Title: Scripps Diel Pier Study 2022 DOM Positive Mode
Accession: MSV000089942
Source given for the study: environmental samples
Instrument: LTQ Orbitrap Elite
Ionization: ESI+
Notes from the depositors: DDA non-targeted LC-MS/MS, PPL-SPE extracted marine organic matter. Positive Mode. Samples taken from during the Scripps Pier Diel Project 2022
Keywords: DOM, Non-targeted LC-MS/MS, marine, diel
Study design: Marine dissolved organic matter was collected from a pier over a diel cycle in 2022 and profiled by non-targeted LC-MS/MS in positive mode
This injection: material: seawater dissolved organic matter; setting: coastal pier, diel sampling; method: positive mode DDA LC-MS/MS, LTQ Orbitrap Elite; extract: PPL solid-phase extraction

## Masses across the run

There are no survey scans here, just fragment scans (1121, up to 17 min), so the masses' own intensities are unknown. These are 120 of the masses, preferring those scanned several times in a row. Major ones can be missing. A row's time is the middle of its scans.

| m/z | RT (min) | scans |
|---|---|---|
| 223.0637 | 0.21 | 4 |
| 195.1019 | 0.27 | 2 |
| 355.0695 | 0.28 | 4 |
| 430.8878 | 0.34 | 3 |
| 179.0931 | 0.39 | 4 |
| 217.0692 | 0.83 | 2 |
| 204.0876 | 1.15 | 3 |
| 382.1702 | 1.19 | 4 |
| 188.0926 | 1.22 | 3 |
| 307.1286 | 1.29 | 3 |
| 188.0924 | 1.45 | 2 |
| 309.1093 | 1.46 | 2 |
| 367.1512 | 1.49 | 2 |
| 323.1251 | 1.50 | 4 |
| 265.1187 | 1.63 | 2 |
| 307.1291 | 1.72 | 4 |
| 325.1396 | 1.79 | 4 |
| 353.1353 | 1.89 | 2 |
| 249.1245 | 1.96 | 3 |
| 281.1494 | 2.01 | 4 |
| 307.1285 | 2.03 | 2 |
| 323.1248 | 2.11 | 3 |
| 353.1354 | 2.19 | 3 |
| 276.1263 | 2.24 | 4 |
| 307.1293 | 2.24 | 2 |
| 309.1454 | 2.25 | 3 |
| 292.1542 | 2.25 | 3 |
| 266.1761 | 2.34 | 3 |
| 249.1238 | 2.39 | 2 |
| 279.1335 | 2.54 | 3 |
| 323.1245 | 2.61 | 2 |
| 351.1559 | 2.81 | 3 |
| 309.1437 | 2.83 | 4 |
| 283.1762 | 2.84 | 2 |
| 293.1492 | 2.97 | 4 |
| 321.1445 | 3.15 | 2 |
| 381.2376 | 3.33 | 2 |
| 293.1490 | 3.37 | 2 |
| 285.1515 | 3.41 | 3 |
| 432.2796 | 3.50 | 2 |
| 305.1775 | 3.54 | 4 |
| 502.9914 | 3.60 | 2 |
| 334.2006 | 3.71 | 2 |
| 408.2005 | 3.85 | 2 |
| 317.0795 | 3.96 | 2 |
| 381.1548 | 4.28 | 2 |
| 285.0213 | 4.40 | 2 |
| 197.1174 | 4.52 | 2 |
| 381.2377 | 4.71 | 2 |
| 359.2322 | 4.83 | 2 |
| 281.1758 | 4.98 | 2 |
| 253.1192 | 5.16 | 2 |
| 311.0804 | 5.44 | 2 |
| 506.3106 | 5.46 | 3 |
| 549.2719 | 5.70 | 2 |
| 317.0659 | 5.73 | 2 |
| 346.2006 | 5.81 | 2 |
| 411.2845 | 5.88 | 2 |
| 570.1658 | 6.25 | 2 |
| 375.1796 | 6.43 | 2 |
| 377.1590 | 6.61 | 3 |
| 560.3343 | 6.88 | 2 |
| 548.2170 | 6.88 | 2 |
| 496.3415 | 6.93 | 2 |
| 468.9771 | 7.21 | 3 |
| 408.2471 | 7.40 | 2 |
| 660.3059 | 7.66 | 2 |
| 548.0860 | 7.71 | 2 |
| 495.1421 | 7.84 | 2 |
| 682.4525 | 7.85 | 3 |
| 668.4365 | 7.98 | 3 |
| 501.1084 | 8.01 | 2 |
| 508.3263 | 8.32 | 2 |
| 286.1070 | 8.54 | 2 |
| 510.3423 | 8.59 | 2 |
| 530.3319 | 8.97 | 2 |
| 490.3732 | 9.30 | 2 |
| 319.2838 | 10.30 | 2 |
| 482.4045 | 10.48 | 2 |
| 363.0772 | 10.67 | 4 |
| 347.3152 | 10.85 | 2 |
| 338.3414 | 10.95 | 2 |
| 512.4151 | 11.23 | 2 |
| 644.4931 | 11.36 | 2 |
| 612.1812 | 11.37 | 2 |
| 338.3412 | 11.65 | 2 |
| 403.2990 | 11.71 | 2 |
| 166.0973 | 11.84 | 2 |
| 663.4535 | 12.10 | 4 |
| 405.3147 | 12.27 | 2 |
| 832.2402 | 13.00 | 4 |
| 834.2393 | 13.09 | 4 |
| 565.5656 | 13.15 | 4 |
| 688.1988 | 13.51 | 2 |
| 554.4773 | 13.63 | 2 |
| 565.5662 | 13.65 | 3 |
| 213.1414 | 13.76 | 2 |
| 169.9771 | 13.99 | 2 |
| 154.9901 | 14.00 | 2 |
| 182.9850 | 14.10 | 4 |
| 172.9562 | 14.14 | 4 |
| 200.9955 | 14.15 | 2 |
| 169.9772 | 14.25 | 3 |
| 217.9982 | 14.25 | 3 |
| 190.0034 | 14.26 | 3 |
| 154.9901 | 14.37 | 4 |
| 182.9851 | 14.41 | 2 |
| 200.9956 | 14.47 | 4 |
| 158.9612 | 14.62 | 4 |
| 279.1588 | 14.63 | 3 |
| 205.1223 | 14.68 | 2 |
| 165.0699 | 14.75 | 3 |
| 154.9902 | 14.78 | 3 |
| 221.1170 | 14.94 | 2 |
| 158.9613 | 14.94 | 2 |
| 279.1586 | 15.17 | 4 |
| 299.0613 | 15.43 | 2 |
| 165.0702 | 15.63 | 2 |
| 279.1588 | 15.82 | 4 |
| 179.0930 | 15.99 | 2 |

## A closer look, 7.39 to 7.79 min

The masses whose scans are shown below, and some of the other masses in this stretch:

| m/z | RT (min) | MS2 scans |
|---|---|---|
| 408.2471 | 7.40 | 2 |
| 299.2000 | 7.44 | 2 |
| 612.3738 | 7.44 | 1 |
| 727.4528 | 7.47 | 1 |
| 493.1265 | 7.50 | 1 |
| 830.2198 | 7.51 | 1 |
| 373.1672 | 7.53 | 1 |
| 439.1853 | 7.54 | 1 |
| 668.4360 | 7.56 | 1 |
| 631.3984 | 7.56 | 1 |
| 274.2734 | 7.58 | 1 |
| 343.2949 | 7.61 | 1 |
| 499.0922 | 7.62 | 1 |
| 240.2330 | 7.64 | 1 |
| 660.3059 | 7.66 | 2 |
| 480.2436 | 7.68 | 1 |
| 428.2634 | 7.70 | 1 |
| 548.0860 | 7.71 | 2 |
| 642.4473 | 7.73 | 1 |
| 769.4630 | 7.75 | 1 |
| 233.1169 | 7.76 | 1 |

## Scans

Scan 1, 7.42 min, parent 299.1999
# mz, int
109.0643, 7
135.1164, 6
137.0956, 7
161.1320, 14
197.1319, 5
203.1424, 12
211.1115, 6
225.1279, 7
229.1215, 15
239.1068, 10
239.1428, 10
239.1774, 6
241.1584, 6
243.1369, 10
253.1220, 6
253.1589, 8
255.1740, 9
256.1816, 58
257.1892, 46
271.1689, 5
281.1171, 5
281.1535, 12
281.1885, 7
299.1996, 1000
Composition C20H27O2+; not identified further.

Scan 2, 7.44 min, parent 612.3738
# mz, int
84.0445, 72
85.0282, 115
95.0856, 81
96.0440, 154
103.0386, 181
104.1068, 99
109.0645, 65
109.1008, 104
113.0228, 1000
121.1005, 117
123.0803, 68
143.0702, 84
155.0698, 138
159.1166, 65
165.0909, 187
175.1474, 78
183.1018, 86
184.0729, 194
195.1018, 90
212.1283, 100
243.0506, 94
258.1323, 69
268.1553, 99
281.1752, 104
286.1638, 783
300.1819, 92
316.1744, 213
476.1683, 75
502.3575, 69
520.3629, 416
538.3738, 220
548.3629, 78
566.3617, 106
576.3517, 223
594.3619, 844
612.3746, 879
Tentative composition C32H54NO10+. A better scan would help confirm this.

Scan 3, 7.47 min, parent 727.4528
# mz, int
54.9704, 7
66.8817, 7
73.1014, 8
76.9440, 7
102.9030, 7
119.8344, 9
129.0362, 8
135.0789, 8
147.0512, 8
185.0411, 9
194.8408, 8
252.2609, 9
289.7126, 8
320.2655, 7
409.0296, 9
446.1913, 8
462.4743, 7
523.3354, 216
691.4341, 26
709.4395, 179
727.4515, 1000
Neutral losses: H2O to 709.4395.

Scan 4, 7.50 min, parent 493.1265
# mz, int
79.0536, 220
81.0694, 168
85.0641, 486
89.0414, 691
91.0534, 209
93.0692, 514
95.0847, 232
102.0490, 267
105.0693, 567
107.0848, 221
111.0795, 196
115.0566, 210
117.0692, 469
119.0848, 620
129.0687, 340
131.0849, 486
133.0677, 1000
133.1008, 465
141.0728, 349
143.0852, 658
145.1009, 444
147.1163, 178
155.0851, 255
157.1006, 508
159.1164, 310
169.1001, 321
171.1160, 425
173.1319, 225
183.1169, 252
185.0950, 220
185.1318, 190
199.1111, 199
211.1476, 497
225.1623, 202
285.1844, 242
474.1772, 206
Ranked ion formulas (unconfirmed): C22H25N2O9S+, score 0.30. Fragments with one fitting formula: 157.1006 C12H13+, 143.0852 C11H11+, 119.0848 C9H11+, 105.0693 C8H9+, 93.0692 C7H9+.

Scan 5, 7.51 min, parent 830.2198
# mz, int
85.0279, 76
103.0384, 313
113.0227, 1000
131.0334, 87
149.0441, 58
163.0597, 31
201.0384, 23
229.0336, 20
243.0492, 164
Fragments with one fitting formula: 149.0441 C5H9O5+, 131.0334 C5H7O4+, 113.0227 C5H5O3+, 103.0384 C4H7O3+, 85.0279 C4H5O2+.

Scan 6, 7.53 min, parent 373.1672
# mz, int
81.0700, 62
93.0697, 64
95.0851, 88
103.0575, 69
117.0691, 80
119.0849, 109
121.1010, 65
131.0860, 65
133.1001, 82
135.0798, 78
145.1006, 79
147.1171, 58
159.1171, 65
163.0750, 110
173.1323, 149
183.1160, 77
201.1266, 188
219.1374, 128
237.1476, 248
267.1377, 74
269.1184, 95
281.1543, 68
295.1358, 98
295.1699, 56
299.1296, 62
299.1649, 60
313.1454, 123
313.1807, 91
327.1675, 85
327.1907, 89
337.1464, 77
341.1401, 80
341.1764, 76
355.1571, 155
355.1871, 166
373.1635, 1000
Neutral losses: CH4O to 341.1401, C2H4O2 to 313.1454, C2H2O3 to 299.1649. Fragments with one fitting formula: 173.1323 C13H17+, 133.1001 C10H13+, 119.0849 C9H11+, 117.0691 C9H9+, 95.0851 C7H11+.

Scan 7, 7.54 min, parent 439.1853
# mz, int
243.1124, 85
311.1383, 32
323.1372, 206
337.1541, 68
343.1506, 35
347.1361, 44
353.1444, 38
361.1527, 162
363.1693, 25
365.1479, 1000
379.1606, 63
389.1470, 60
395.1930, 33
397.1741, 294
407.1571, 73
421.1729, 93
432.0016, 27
Ion C24H27N2O6+, likely [M+H]+ of C24H26N2O6; structure open.

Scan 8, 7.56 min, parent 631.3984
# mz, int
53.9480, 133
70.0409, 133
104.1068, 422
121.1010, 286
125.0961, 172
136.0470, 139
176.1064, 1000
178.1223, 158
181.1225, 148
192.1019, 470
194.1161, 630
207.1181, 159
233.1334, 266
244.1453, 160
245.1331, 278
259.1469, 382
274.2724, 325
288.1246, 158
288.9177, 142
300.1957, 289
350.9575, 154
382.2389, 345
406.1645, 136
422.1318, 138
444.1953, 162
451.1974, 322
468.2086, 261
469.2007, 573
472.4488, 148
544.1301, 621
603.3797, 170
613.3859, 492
Neutral losses: H2O to 613.3859. Fragments with one fitting formula: 125.0961 C8H13O+, 121.1010 C9H13+, 104.1068 C5H14NO+. Commonly read as 104.1068 (choline), though other structures fit.

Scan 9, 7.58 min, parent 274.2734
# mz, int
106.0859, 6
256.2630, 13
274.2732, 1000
Composition C16H36NO2+; not identified further. A better scan would help confirm this.
Chance of each structure:
28% Palmitic acid, CCCCCCCCCCCCCCCC(=O)O as [M+NH4]+
3% Lauryldiethanolamine, CCCCCCCCCCCCN(CCO)CCO as [M+H]+
69% other

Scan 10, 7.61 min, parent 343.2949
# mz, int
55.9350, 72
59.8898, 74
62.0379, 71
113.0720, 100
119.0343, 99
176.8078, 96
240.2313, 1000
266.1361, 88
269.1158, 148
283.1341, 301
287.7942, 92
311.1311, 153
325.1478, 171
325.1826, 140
Composition C19H39N2O3+; not identified further. Class: Carboxylic acids and derivatives. A better scan would help confirm this.

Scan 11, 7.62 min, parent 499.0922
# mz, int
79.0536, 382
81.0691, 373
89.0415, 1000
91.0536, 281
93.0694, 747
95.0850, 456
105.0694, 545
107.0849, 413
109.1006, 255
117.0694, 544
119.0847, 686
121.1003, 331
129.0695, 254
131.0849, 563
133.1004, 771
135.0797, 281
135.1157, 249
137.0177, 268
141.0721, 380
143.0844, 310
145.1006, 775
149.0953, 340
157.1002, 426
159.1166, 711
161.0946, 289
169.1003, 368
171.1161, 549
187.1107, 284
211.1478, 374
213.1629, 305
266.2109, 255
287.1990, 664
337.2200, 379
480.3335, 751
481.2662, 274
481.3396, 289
Fragments with one fitting formula: 159.1166 C12H15+, 145.1006 C11H13+, 133.1004 C10H13+, 119.0847 C9H11+, 93.0694 C7H9+.

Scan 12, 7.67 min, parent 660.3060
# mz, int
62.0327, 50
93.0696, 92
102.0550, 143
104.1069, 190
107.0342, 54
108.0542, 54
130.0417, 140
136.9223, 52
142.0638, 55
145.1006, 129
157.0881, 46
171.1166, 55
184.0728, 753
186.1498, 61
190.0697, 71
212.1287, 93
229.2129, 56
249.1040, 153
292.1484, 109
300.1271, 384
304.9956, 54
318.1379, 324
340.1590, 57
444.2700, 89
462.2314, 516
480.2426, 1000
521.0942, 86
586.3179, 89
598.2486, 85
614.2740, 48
Neutral losses: C6H12O6 to 480.2426. Fragments with one fitting formula: 171.1166 C13H15+, 145.1006 C11H13+, 104.1069 C5H14NO+, 102.0550 C4H8NO2+, 93.0696 C7H9+. Commonly read as 104.1069 (choline), though other structures fit.

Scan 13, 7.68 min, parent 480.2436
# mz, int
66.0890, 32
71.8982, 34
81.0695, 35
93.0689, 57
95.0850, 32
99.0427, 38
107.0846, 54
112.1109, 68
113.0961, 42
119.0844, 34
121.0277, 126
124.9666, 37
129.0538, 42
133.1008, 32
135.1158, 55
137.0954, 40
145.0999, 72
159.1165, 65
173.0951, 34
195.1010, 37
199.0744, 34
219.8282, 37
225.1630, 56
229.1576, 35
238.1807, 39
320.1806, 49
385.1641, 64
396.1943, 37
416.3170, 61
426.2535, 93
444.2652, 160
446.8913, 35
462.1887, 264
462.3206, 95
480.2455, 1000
Neutral losses: HCl to 444.2652. Fragments with one fitting formula: 159.1165 C12H15+, 135.1158 C10H15+, 113.0961 C7H13O+, 107.0846 C8H11+, 93.0689 C7H9+.

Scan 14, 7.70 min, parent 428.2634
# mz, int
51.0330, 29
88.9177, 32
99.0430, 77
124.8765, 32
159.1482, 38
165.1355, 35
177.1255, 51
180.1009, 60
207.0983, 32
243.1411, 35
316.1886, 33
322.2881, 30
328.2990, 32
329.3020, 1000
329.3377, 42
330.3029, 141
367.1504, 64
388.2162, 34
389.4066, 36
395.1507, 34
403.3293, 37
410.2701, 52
Tentative composition C22H38NO7+. A better scan would help confirm this.

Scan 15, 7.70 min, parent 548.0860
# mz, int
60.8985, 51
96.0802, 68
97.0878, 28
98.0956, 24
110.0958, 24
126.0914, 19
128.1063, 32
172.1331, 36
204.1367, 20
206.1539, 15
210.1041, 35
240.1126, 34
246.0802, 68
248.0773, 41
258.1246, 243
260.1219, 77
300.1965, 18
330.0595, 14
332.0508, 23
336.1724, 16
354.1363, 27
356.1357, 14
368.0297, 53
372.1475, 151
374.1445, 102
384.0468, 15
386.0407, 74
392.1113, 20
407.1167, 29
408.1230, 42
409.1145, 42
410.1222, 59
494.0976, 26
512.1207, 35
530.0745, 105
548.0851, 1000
Neutral losses: H2O to 530.0745. Fragments with one fitting formula: 128.1063 C7H14NO+, 110.0958 C7H12N+, 98.0956 C6H12N+, 96.0802 C6H10N+.

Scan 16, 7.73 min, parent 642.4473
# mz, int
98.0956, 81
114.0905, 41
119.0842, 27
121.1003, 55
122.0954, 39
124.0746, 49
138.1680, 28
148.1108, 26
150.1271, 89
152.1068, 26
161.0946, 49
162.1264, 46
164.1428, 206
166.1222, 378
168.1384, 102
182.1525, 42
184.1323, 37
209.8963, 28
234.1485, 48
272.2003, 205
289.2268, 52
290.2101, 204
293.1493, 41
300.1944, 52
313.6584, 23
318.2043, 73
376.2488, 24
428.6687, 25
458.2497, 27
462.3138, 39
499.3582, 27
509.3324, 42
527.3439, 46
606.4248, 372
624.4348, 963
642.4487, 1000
Ranked ion formulas (unconfirmed): C37H60N3O6+, score 0.86. Neutral losses: H2O to 624.4348, 2 H2O to 606.4248. Fragments with one fitting formula: 166.1222 C10H16NO+, 164.1428 C11H18N+, 150.1271 C10H16N+, 121.1003 C9H13+, 98.0956 C6H12N+.

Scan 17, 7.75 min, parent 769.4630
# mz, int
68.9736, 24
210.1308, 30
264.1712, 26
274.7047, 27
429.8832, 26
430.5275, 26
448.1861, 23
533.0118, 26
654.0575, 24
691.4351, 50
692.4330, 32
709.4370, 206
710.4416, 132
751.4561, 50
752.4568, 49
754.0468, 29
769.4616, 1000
Tentative composition C46H66NaO8+. A better scan would help confirm this.

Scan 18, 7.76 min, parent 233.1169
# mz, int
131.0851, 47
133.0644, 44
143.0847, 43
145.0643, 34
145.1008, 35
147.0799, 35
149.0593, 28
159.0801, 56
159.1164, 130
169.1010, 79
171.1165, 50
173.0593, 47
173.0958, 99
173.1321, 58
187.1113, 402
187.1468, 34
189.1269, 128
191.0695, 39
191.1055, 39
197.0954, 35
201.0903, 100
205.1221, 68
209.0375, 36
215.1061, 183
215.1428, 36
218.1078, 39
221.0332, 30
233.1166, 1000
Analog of Terrecyclic Acid (C=C1C(=O)CC2C3CCC(C(=O)O)C12CC3(C)C); mass difference -16.0313, -CH4. So [M+H]+ of C14H16O3. The scaffold is a hypothesis.

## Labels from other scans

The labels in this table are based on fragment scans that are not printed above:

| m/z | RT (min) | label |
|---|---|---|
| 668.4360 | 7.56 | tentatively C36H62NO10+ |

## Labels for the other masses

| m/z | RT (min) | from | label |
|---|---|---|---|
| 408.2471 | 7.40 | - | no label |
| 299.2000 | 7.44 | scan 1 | C20H27O2+ |
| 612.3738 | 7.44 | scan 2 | tentatively C32H54NO10+ |
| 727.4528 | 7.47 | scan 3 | no label |
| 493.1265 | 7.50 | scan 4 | no label |
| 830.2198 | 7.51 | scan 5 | no label |
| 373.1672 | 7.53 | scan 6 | no label |
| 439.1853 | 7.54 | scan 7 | probably C24H26N2O6 [M+H]+ |
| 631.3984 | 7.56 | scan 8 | no label |
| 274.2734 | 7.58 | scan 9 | probably C16H36NO2+ |
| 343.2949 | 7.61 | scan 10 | probably C19H39N2O3+ |
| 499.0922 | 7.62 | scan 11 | no label |
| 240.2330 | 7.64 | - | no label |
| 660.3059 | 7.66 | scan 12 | no label |
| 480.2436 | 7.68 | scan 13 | no label |
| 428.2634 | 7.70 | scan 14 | tentatively C22H38NO7+ |
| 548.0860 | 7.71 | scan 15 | no label |
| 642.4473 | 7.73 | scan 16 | no label |
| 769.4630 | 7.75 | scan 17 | tentatively C46H66NaO8+ |
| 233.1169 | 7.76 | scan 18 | probably C14H16O3 [M+H]+ |